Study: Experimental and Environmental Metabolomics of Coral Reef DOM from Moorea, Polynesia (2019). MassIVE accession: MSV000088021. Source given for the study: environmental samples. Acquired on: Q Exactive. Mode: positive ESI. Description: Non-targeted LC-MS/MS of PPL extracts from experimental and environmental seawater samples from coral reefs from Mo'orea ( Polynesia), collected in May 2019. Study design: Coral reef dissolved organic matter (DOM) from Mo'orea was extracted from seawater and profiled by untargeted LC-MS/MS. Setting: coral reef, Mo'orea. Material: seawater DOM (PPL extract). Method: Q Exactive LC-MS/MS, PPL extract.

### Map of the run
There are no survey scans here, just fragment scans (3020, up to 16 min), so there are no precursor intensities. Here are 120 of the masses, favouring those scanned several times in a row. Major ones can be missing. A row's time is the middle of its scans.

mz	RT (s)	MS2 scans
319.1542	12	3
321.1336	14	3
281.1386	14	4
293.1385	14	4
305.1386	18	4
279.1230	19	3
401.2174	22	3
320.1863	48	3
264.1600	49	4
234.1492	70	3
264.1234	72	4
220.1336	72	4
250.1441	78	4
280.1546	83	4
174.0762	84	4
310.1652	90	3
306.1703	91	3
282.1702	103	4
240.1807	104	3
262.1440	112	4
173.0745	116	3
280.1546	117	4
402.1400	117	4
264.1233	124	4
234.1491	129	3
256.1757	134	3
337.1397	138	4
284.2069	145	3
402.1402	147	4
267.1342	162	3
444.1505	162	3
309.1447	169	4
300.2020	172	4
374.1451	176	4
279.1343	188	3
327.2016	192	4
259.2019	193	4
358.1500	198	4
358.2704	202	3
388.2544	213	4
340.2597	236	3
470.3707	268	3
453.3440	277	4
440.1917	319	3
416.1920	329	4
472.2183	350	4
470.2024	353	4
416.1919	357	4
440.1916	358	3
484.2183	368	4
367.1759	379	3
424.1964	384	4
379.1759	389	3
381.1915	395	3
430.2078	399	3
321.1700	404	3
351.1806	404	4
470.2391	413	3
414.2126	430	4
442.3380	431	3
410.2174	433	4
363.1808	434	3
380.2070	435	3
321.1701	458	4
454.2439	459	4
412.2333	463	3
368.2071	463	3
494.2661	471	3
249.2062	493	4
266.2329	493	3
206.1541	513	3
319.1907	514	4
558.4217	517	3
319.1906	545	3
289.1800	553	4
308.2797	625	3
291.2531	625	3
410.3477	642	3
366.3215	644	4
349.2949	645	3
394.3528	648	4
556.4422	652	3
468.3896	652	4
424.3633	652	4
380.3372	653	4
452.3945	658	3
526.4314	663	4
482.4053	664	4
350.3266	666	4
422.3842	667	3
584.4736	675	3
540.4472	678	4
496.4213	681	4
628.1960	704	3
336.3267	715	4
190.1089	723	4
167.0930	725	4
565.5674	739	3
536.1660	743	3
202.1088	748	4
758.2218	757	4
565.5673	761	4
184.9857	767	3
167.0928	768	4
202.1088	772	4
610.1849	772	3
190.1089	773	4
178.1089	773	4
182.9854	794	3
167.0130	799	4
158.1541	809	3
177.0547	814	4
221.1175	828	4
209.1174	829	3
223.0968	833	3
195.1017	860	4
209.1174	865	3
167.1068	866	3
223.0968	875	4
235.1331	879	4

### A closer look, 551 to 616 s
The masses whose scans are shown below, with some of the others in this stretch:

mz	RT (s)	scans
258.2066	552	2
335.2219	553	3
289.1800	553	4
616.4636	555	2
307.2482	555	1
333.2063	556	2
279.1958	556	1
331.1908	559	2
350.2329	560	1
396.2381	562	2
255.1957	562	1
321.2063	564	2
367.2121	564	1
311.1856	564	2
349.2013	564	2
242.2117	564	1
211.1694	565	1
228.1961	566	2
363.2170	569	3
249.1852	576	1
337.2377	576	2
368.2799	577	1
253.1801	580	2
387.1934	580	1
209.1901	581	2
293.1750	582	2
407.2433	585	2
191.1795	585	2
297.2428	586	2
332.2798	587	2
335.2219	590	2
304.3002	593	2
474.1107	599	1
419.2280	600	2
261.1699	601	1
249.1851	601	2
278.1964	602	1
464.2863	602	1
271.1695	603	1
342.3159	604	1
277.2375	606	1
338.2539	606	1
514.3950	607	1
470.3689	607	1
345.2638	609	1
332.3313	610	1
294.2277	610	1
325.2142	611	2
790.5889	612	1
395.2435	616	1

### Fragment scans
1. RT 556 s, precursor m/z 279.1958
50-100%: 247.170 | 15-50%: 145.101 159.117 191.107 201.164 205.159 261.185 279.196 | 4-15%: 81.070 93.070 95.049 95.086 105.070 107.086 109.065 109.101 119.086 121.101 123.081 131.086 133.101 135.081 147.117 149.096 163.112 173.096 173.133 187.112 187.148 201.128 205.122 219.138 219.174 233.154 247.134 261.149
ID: Ion formula C17H27O3+; adduct and structure open. Estimated probability 1.00.
Assigned peaks:
- m/z 81.070 C6H9+
- m/z 93.070 C7H9+
- m/z 95.049 C6H7O+
- m/z 95.086 C7H11+
- m/z 105.070 C8H9+
- m/z 107.086 C8H11+
- m/z 109.065 C7H9O+
- m/z 109.101 C8H13+
- m/z 119.086 C9H11+
- m/z 121.101 C9H13+
- m/z 123.081 C8H11O+
- m/z 131.086 C10H11+
- m/z 133.101 C10H13+
- m/z 135.081 C9H11O+
- m/z 145.101 C11H13+
- m/z 147.117 C11H15+
- m/z 149.096 C10H13O+
- m/z 159.117 C12H15+
- m/z 163.112 C11H15O+
- m/z 173.133 C13H17+
- m/z 187.148 C14H19+
- m/z 191.107 C12H15O2+
- m/z 201.128 C14H17O+
- m/z 201.164 C15H21+
- m/z 205.122 C13H17O2+
- m/z 205.159 C14H21O+
- m/z 219.138 C14H19O2+
- m/z 219.174 C15H23O+
- m/z 233.154 C15H21O2+
- m/z 247.170 C16H23O2+
- m/z 261.185 C17H25O2+
- m/z 279.196 C17H27O3+ precursor

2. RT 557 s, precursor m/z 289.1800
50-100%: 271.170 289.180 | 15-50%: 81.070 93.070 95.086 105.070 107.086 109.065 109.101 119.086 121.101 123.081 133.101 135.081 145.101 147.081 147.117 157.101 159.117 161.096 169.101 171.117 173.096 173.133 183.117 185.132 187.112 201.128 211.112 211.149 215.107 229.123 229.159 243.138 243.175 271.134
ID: Ion formula C18H25O3+; adduct and structure open. Estimated probability 0.98.
Assigned peaks:
- m/z 81.070 C6H9+
- m/z 93.070 C7H9+
- m/z 95.086 C7H11+
- m/z 105.070 C8H9+
- m/z 107.086 C8H11+
- m/z 109.065 C7H9O+
- m/z 109.101 C8H13+
- m/z 119.086 C9H11+
- m/z 121.101 C9H13+
- m/z 123.081 C8H11O+
- m/z 133.101 C10H13+
- m/z 135.081 C9H11O+
- m/z 145.101 C11H13+
- m/z 147.081 C10H11O+
- m/z 147.117 C11H15+
- m/z 157.101 C12H13+
- m/z 159.117 C12H15+
- m/z 161.096 C11H13O+
- m/z 169.101 C13H13+
- m/z 171.117 C13H15+
- m/z 173.096 C12H13O+
- m/z 173.133 C13H17+
- m/z 183.117 C14H15+
- m/z 185.132 C14H17+
- m/z 187.112 C13H15O+
- m/z 201.128 C14H17O+
- m/z 211.112 C15H15O+
- m/z 211.149 C16H19+
- m/z 215.107 C14H15O2+
- m/z 229.123 C15H17O2+
- m/z 229.159 C16H21O+
- m/z 243.138 C16H19O2+
- m/z 243.175 C17H23O+
- m/z 271.170 C18H23O2+
- m/z 289.180 C18H25O3+ precursor

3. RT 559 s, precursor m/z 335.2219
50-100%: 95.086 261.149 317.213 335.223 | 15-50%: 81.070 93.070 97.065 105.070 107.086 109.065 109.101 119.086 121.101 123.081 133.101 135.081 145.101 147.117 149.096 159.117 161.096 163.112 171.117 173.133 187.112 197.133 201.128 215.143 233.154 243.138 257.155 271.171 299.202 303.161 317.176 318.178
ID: Ion formula C20H31O4+; adduct and structure open. Estimated probability 0.99.
Assigned peaks:
- m/z 81.070 C6H9+
- m/z 93.070 C7H9+
- m/z 95.086 C7H11+
- m/z 97.065 C6H9O+
- m/z 105.070 C8H9+
- m/z 107.086 C8H11+
- m/z 109.065 C7H9O+
- m/z 109.101 C8H13+
- m/z 119.086 C9H11+
- m/z 121.101 C9H13+
- m/z 123.081 C8H11O+
- m/z 133.101 C10H13+
- m/z 135.081 C9H11O+
- m/z 145.101 C11H13+
- m/z 147.117 C11H15+
- m/z 149.096 C10H13O+
- m/z 159.117 C12H15+
- m/z 161.096 C11H13O+
- m/z 163.112 C11H15O+
- m/z 171.117 C13H15+
- m/z 173.133 C13H17+
- m/z 187.112 C13H15O+
- m/z 201.128 C14H17O+
- m/z 215.143 C15H19O+
- m/z 233.154 C15H21O2+
- m/z 261.149 C16H21O3+
- m/z 335.223 C20H31O4+ precursor

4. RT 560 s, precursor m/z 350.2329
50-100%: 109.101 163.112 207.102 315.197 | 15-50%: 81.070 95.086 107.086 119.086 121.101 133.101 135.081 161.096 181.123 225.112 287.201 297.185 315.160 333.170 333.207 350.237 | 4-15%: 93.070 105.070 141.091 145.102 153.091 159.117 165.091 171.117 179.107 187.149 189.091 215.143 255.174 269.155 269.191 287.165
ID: Likely formula C20H28O4 ([M+NH4]+, ion C20H32NO4+). Estimated probability 0.99.
Assigned peaks:
- m/z 81.070 C6H9+
- m/z 93.070 C7H9+
- m/z 95.086 C7H11+
- m/z 105.070 C8H9+
- m/z 107.086 C8H11+
- m/z 109.101 C8H13+
- m/z 119.086 C9H11+
- m/z 121.101 C9H13+
- m/z 133.101 C10H13+
- m/z 135.081 C9H11O+
- m/z 141.091 C8H13O2+
- m/z 145.102 C11H13+
- m/z 153.091 C9H13O2+
- m/z 159.117 C12H15+
- m/z 161.096 C11H13O+
- m/z 163.112 C11H15O+
- m/z 165.091 C10H13O2+
- m/z 171.117 C13H15+
- m/z 179.107 C11H15O2+
- m/z 181.123 C11H17O2+
- m/z 187.149 C14H19+
- m/z 189.091 C12H13O2+
- m/z 207.102 C12H15O3+
- m/z 215.143 C15H19O+
- m/z 225.112 C12H17O4+
- m/z 255.174 C18H23O+
- m/z 269.155 C18H21O2+
- m/z 269.191 C19H25O+
- m/z 287.165 C18H23O3+
- m/z 287.201 C19H27O2+
- m/z 297.185 C20H25O2+
- m/z 315.197 C20H27O3+
- m/z 333.207 C20H29O4+
- m/z 350.237 C20H32NO4+ precursor

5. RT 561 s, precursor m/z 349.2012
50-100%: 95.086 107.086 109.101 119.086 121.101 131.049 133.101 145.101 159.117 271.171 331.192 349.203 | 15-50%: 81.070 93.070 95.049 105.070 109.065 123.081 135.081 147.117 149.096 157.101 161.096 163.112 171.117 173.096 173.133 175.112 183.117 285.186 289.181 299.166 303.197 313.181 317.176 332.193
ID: Likely formula C20H28O5 ([M+H]+, ion C20H29O5+). Estimated probability 0.93.
Assigned peaks:
- m/z 81.070 C6H9+
- m/z 93.070 C7H9+
- m/z 95.049 C6H7O+
- m/z 95.086 C7H11+
- m/z 105.070 C8H9+
- m/z 107.086 C8H11+
- m/z 109.065 C7H9O+
- m/z 109.101 C8H13+
- m/z 119.086 C9H11+
- m/z 121.101 C9H13+
- m/z 123.081 C8H11O+
- m/z 131.049 C9H7O+
- m/z 133.101 C10H13+
- m/z 135.081 C9H11O+
- m/z 145.101 C11H13+
- m/z 147.117 C11H15+
- m/z 149.096 C10H13O+
- m/z 157.101 C12H13+
- m/z 159.117 C12H15+
- m/z 161.096 C11H13O+
- m/z 163.112 C11H15O+
- m/z 171.117 C13H15+
- m/z 173.096 C12H13O+
- m/z 173.133 C13H17+
- m/z 175.112 C12H15O+
- m/z 183.117 C14H15+
- m/z 271.171 C18H23O2+
- m/z 285.186 C19H25O2+
- m/z 317.176 C19H25O4+
- m/z 349.203 C20H29O5+ precursor

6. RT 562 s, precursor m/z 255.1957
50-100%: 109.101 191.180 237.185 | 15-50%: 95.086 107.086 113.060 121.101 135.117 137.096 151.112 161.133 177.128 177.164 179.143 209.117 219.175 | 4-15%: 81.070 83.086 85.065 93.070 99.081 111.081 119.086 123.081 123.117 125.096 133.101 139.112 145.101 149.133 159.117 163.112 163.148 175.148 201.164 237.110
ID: Ion formula C15H27O3+; adduct and structure open. Estimated probability 1.00.
Assigned peaks:
- m/z 81.070 C6H9+
- m/z 83.086 C6H11+
- m/z 85.065 C5H9O+
- m/z 93.070 C7H9+
- m/z 95.086 C7H11+
- m/z 99.081 C6H11O+
- m/z 107.086 C8H11+
- m/z 109.101 C8H13+
- m/z 111.081 C7H11O+
- m/z 113.060 C6H9O2+
- m/z 119.086 C9H11+
- m/z 121.101 C9H13+
- m/z 123.081 C8H11O+
- m/z 123.117 C9H15+
- m/z 125.096 C8H13O+
- m/z 133.101 C10H13+
- m/z 135.117 C10H15+
- m/z 137.096 C9H13O+
- m/z 139.112 C9H15O+
- m/z 149.133 C11H17+
- m/z 151.112 C10H15O+
- m/z 159.117 C12H15+
- m/z 161.133 C12H17+
- m/z 163.148 C12H19+
- m/z 175.148 C13H19+
- m/z 177.128 C12H17O+
- m/z 177.164 C13H21+
- m/z 179.143 C12H19O+
- m/z 191.180 C14H23+
- m/z 201.164 C15H21+
- m/z 219.175 C15H23O+
- m/z 237.185 C15H25O2+

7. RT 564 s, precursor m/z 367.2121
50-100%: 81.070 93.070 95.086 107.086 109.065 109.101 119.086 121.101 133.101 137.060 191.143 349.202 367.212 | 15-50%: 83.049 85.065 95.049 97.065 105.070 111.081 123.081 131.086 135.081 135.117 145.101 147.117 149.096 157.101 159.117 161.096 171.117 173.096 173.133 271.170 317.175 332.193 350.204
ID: Ion formula C20H31O6+; adduct and structure open. Estimated probability 1.00.
Assigned peaks:
- m/z 81.070 C6H9+
- m/z 83.049 C5H7O+
- m/z 85.065 C5H9O+
- m/z 93.070 C7H9+
- m/z 95.049 C6H7O+
- m/z 95.086 C7H11+
- m/z 97.065 C6H9O+
- m/z 105.070 C8H9+
- m/z 107.086 C8H11+
- m/z 109.065 C7H9O+
- m/z 109.101 C8H13+
- m/z 111.081 C7H11O+
- m/z 119.086 C9H11+
- m/z 121.101 C9H13+
- m/z 123.081 C8H11O+
- m/z 131.086 C10H11+
- m/z 133.101 C10H13+
- m/z 135.081 C9H11O+
- m/z 135.117 C10H15+
- m/z 137.060 C8H9O2+
- m/z 145.101 C11H13+
- m/z 147.117 C11H15+
- m/z 149.096 C10H13O+
- m/z 157.101 C12H13+
- m/z 159.117 C12H15+
- m/z 161.096 C11H13O+
- m/z 171.117 C13H15+
- m/z 173.096 C12H13O+
- m/z 173.133 C13H17+
- m/z 191.143 C13H19O+
- m/z 271.170 C18H23O2+
- m/z 317.175 C19H25O4+
- m/z 349.202 C20H29O5+
- m/z 367.212 C20H31O6+ precursor

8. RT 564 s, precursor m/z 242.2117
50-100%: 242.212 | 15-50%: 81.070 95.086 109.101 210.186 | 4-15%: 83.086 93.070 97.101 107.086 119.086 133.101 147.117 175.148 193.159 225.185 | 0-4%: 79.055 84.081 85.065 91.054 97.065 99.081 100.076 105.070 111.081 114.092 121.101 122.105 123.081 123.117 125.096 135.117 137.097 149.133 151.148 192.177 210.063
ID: Ion formula C14H28NO2+; adduct and structure open. Estimated probability 1.00.
Assigned peaks:
- m/z 79.055 C6H7+
- m/z 81.070 C6H9+
- m/z 83.086 C6H11+
- m/z 84.081 C5H10N+
- m/z 85.065 C5H9O+
- m/z 91.054 C7H7+
- m/z 93.070 C7H9+
- m/z 95.086 C7H11+
- m/z 97.065 C6H9O+
- m/z 97.101 C7H13+
- m/z 99.081 C6H11O+
- m/z 100.076 C5H10NO+
- m/z 105.070 C8H9+
- m/z 107.086 C8H11+
- m/z 109.101 C8H13+
- m/z 111.081 C7H11O+
- m/z 114.092 C6H12NO+
- m/z 119.086 C9H11+
- m/z 121.101 C9H13+
- m/z 123.081 C8H11O+
- m/z 123.117 C9H15+
- m/z 125.096 C8H13O+
- m/z 133.101 C10H13+
- m/z 147.117 C11H15+
- m/z 149.133 C11H17+
- m/z 151.148 C11H19+
- m/z 175.148 C13H19+
- m/z 193.159 C13H21O+
- m/z 210.186 C13H24NO+
- m/z 225.185 C14H25O2+
- m/z 242.212 C14H28NO2+ precursor

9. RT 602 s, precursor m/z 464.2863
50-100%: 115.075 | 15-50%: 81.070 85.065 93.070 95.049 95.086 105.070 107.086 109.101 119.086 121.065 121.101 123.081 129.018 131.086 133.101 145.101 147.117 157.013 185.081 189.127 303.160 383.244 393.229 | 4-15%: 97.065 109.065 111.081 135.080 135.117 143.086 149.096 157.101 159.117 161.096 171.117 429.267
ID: Ion formula probably C22H42NO9+. Estimated probability 0.64.
Assigned peaks:
- m/z 81.070 C6H9+
- m/z 85.065 C5H9O+
- m/z 93.070 C7H9+
- m/z 95.049 C6H7O+
- m/z 95.086 C7H11+
- m/z 97.065 C6H9O+
- m/z 105.070 C8H9+
- m/z 107.086 C8H11+
- m/z 109.065 C7H9O+
- m/z 109.101 C8H13+
- m/z 111.081 C7H11O+
- m/z 115.075 C6H11O2+
- m/z 119.086 C9H11+
- m/z 121.065 C8H9O+
- m/z 121.101 C9H13+
- m/z 123.081 C8H11O+
- m/z 129.018 C5H5O4+
- m/z 131.086 C10H11+
- m/z 133.101 C10H13+
- m/z 135.080 C9H11O+
- m/z 135.117 C10H15+
- m/z 143.086 C11H11+
- m/z 145.101 C11H13+
- m/z 147.117 C11H15+
- m/z 149.096 C10H13O+
- m/z 157.013 C6H5O5+
- m/z 157.101 C12H13+
- m/z 159.117 C12H15+
- m/z 161.096 C11H13O+
- m/z 171.117 C13H15+
- m/z 185.081 C9H13O4+
- m/z 189.127 C13H17O+
- m/z 383.244 C21H35O6+
- m/z 393.229 C22H33O6+

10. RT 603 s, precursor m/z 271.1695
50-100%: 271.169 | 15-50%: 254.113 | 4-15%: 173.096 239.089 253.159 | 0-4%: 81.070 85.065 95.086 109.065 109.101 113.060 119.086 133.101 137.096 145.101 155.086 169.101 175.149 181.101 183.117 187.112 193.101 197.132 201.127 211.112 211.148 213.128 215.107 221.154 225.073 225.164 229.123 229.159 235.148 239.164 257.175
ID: Ion formula C18H23O2+; adduct and structure open.

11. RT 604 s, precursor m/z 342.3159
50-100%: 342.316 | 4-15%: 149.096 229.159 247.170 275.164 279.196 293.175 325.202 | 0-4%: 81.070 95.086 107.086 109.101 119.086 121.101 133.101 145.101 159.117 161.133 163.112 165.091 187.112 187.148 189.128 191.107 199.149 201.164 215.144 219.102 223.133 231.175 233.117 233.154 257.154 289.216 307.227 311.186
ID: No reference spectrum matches. No confident formula. Low-mass fragments fit 161.133 C12H17+, 159.117 C12H15+, 145.101 C11H13+, 133.101 C10H13+, 121.101 C9H13+, 119.086 C9H11+, 109.101 C8H13+, 107.086 C8H11+, 95.086 C7H11+, 81.070 C6H9+.

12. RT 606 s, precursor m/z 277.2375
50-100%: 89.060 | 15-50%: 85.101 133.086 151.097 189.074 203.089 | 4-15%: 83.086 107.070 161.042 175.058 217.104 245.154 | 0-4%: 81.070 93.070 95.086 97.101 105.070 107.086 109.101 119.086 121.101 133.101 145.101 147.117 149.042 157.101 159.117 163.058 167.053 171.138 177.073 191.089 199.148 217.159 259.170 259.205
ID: Tentatively 2-[2-(2-nonoxyethoxy)ethoxy]ethanol, CCCCCCCCCOCCOCCOCCO (C15H32O4, [M+H]+). Estimated probability 0.70. Likely class: Organooxygen compounds.
Assigned peaks:
- m/z 83.086 C6H11+
- m/z 85.101 C6H13+
- m/z 107.070 C4H11O3+
- m/z 151.097 C6H15O4+
Structure candidates for C15H32O4 [M+H]+, most likely first:
- 2-[2-(2-nonoxyethoxy)ethoxy]ethanol, CCCCCCCCCOCCOCCOCCO (0.70)
- 2-[2-[2-(2-methyloctoxy)ethoxy]ethoxy]ethanol, CCCCCCC(C)COCCOCCOCCO (0.03)
- something else (0.27)

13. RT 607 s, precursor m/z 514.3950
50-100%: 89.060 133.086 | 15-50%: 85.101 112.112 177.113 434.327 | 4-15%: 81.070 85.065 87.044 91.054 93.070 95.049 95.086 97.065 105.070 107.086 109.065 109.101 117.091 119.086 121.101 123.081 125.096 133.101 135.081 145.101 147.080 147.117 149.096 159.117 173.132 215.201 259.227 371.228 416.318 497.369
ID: [M+NH4]+ of C25H52O9; a weak lead is CCCCCCCCCOCCOCCOCCOCCOCCOCCOCCOCCO or something close to it. Estimated probability 0.50. Likely class: Organooxygen compounds.
Assigned peaks:
- m/z 81.070 C6H9+
- m/z 85.065 C5H9O+
- m/z 85.101 C6H13+
- m/z 87.044 C4H7O2+
- m/z 89.060 C4H9O2+
- m/z 91.054 C7H7+
- m/z 93.070 C7H9+
- m/z 95.049 C6H7O+
- m/z 95.086 C7H11+
- m/z 97.065 C6H9O+
- m/z 105.070 C8H9+
- m/z 107.086 C8H11+
- m/z 109.065 C7H9O+
- m/z 109.101 C8H13+
- m/z 117.091 C6H13O2+
- m/z 119.086 C9H11+
- m/z 121.101 C9H13+
- m/z 123.081 C8H11O+
- m/z 125.096 C8H13O+
- m/z 133.086 C6H13O3+
- m/z 133.101 C10H13+
- m/z 135.081 C9H11O+
- m/z 145.101 C11H13+
- m/z 147.080 C10H11O+
- m/z 147.117 C11H15+
- m/z 149.096 C10H13O+
- m/z 159.117 C12H15+
- m/z 173.132 C13H17+
- m/z 177.113 C8H17O4+
- m/z 215.201 C13H27O2+
- m/z 259.227 C15H31O3+
- m/z 371.228 C16H35O9+
- m/z 497.369 C25H53O9+
Structure candidates for C25H52O9 [M+NH4]+, most likely first:
- CCCCCCCCCOCCOCCOCCOCCOCCOCCOCCOCCO (0.27)
- something else (0.73)

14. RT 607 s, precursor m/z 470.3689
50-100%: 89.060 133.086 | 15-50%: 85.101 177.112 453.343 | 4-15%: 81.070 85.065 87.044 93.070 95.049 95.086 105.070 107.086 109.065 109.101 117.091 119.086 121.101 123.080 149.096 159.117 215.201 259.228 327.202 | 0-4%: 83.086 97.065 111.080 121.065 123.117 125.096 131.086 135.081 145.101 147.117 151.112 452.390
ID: [M+NH4]+ of C23H48O8; a weak lead is CCCCCCCCCOCCOCCOCCOCCOCCOCCOCCO or something close to it. Estimated probability 0.51. Likely class: Organooxygen compounds.
Assigned peaks:
- m/z 81.070 C6H9+
- m/z 85.065 C5H9O+
- m/z 85.101 C6H13+
- m/z 87.044 C4H7O2+
- m/z 89.060 C4H9O2+
- m/z 93.070 C7H9+
- m/z 95.049 C6H7O+
- m/z 95.086 C7H11+
- m/z 105.070 C8H9+
- m/z 107.086 C8H11+
- m/z 109.065 C7H9O+
- m/z 109.101 C8H13+
- m/z 117.091 C6H13O2+
- m/z 119.086 C9H11+
- m/z 121.101 C9H13+
- m/z 123.080 C8H11O+
- m/z 133.086 C6H13O3+
- m/z 149.096 C10H13O+
- m/z 159.117 C12H15+
- m/z 177.112 C8H17O4+
- m/z 215.201 C13H27O2+
- m/z 327.202 C14H31O8+
- m/z 453.343 C23H49O8+
Structure candidates for C23H48O8 [M+NH4]+, most likely first:
- CCCCCCCCCOCCOCCOCCOCCOCCOCCOCCO (0.27)
- something else (0.73)

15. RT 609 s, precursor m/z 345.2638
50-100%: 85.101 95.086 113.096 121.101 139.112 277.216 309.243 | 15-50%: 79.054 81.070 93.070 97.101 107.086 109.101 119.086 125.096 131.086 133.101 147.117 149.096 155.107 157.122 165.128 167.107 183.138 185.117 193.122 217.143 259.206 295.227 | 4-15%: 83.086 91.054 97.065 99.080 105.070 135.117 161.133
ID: Tentatively the lipid FA 18:1;O3 methyl ester (C19H36O5, [M+H]+). Estimated probability 0.54.
Assigned peaks:
- m/z 79.054 C6H7+
- m/z 81.070 C6H9+
- m/z 83.086 C6H11+
- m/z 85.101 C6H13+
- m/z 91.054 C7H7+
- m/z 93.070 C7H9+
- m/z 95.086 C7H11+
- m/z 97.065 C6H9O+
- m/z 97.101 C7H13+
- m/z 99.080 C6H11O+
- m/z 105.070 C8H9+
- m/z 107.086 C8H11+
- m/z 109.101 C8H13+
- m/z 113.096 C7H13O+
- m/z 119.086 C9H11+
- m/z 121.101 C9H13+
- m/z 125.096 C8H13O+
- m/z 131.086 C10H11+
- m/z 133.101 C10H13+
- m/z 135.117 C10H15+
- m/z 139.112 C9H15O+
- m/z 147.117 C11H15+
- m/z 149.096 C10H13O+
- m/z 155.107 C9H15O2+
- m/z 157.122 C9H17O2+
- m/z 161.133 C12H17+
- m/z 165.128 C11H17O+
- m/z 167.107 C10H15O2+
- m/z 183.138 C11H19O2+
- m/z 185.117 C10H17O3+
- m/z 217.143 C11H21O4+
- m/z 259.206 C18H27O+
- m/z 277.216 C18H29O2+
- m/z 295.227 C18H31O3+
- m/z 309.243 C19H33O3+

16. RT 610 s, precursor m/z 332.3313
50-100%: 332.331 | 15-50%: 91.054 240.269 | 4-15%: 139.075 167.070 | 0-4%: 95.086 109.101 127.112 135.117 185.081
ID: [M]+ of C23H42N; a weak lead is Benzyl-dimethyl-tetradecylammonium, CCCCCCCCCCCCCC[N+](C)(C)Cc1ccccc1 or something close to it. Estimated probability 0.63. Likely class: Benzene and substituted derivatives.
Assigned peaks:
- m/z 91.054 C7H7+
- m/z 240.269 C16H34N+
- m/z 332.331 C23H42N+ precursor

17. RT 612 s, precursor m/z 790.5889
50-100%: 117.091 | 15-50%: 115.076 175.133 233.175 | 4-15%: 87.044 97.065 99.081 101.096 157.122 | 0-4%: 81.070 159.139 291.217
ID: [M+NH4]+ of C39H80O14, probably CC(O)COC(C)COC(C)COC(C)COC(C)COC(C)COC(C)COC(C)COC(C)COC(C)COC(C)COC(C)COC(C)CO. Estimated probability 0.76. Likely class: Organooxygen compounds.
Assigned peaks:
- m/z 87.044 C4H7O2+
- m/z 97.065 C6H9O+
- m/z 99.081 C6H11O+
- m/z 101.096 C6H13O+
- m/z 115.076 C6H11O2+
- m/z 117.091 C6H13O2+
- m/z 157.122 C9H17O2+
- m/z 175.133 C9H19O3+
- m/z 233.175 C12H25O4+
Structure candidates for C39H80O14 [M+NH4]+, most likely first:
- CC(O)COC(C)COC(C)COC(C)COC(C)COC(C)COC(C)COC(C)COC(C)COC(C)COC(C)COC(C)COC(C)CO (0.76)
- something else (0.24)

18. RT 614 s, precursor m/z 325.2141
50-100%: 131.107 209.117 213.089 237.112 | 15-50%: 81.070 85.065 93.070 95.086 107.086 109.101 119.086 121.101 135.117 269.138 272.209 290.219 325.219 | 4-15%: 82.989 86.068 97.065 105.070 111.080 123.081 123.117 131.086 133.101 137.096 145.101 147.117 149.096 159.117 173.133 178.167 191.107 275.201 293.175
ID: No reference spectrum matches. No confident formula. Low-mass fragments fit 173.133 C13H17+, 159.117 C12H15+, 149.096 C10H13O+, 147.117 C11H15+, 145.101 C11H13+, 137.096 C9H13O+, 135.117 C10H15+, 133.101 C10H13+, 131.107 C7H15O2+, 131.086 C10H11+, 123.117 C9H15+, 123.081 C8H11O+, 121.101 C9H13+, 119.086 C9H11+, 111.080 C7H11O+, 109.101 C8H13+, 107.086 C8H11+, 105.070 C8H9+, 97.065 C6H9O+, 95.086 C7H11+, 93.070 C7H9+, 85.065 C5H9O+, 81.070 C6H9+.

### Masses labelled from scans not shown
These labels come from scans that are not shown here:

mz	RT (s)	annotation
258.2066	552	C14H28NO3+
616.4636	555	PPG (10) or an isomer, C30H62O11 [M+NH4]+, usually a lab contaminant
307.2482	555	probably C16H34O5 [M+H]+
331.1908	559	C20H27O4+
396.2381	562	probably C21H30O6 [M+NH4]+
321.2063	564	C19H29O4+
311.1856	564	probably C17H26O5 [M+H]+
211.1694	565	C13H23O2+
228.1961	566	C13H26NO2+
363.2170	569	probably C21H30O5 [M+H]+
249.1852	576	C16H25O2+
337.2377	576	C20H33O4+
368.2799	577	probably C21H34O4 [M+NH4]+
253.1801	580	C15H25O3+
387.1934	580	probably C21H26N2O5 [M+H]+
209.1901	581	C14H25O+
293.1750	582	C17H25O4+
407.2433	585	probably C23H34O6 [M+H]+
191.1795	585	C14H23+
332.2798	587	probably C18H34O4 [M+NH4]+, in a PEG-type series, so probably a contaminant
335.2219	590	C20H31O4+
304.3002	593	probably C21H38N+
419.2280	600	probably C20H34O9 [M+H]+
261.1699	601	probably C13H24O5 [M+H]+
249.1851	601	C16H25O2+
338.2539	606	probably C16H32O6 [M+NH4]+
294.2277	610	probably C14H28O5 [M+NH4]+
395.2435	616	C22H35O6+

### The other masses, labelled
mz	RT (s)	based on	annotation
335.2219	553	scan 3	C20H31O4+
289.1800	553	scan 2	C18H25O3+
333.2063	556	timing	probably [M+H]+ of the molecule that gives 350.2329 (C20H28O4)
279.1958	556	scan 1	C17H27O3+
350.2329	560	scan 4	probably C20H28O4 [M+NH4]+
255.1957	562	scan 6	C15H27O3+
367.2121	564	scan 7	C20H31O6+
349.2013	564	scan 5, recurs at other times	probably C20H28O5 [M+H]+ (perhaps background, or a peak's tail)
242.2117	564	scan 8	C14H28NO2+
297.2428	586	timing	probably [M+H-H2O]+ of the molecule that gives 332.2798 (C18H34O4), in a PEG-type series, so probably a contaminant
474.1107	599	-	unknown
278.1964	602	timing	probably [M+NH4]+ of the molecule that gives 261.1699 (C13H24O5)
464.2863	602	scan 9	tentatively C22H42NO9+
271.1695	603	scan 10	probably C18H23O2+
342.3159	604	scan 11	unknown
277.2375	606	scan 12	tentatively 2-[2-(2-nonoxyethoxy)ethoxy]ethanol, C15H32O4 [M+H]+, usually a lab contaminant
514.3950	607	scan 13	tentatively CCCCCCCCCOCCOCCOCCOCCOCCOCCOCCOCCO or an isomer, C25H52O9 [M+NH4]+, usually a lab contaminant
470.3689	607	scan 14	tentatively CCCCCCCCCOCCOCCOCCOCCOCCOCCOCCO or an isomer, C23H48O8 [M+NH4]+, usually a lab contaminant
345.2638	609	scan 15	tentatively FA 18:1;O3 methyl ester, C19H36O5 [M+H]+
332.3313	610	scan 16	tentatively Benzyl-dimethyl-tetradecylammonium or an isomer, C23H42N [M]+, usually a lab contaminant
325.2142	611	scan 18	unknown
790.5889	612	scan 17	likely CC(O)COC(C)COC(C)COC(C)COC(C)COC(C)COC(C)COC(C)COC(C)COC(C)COC(C)COC(C)COC(C)CO, C39H80O14 [M+NH4]+, usually a lab contaminant

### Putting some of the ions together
- At 560 s, 2 masses probably come from one molecule, C20H28O4: 350.2329 [M+NH4]+ and 333.2063 [M+H]+.
- At 587 s, 2 masses probably come from one molecule, C18H34O4, in a PEG-type series, so probably a contaminant: 332.2798 [M+NH4]+ and 297.2428 [M+H-H2O]+.
- At 601 s, 2 masses probably come from one molecule, C13H24O5: 261.1699 [M+H]+ and 278.1964 [M+NH4]+.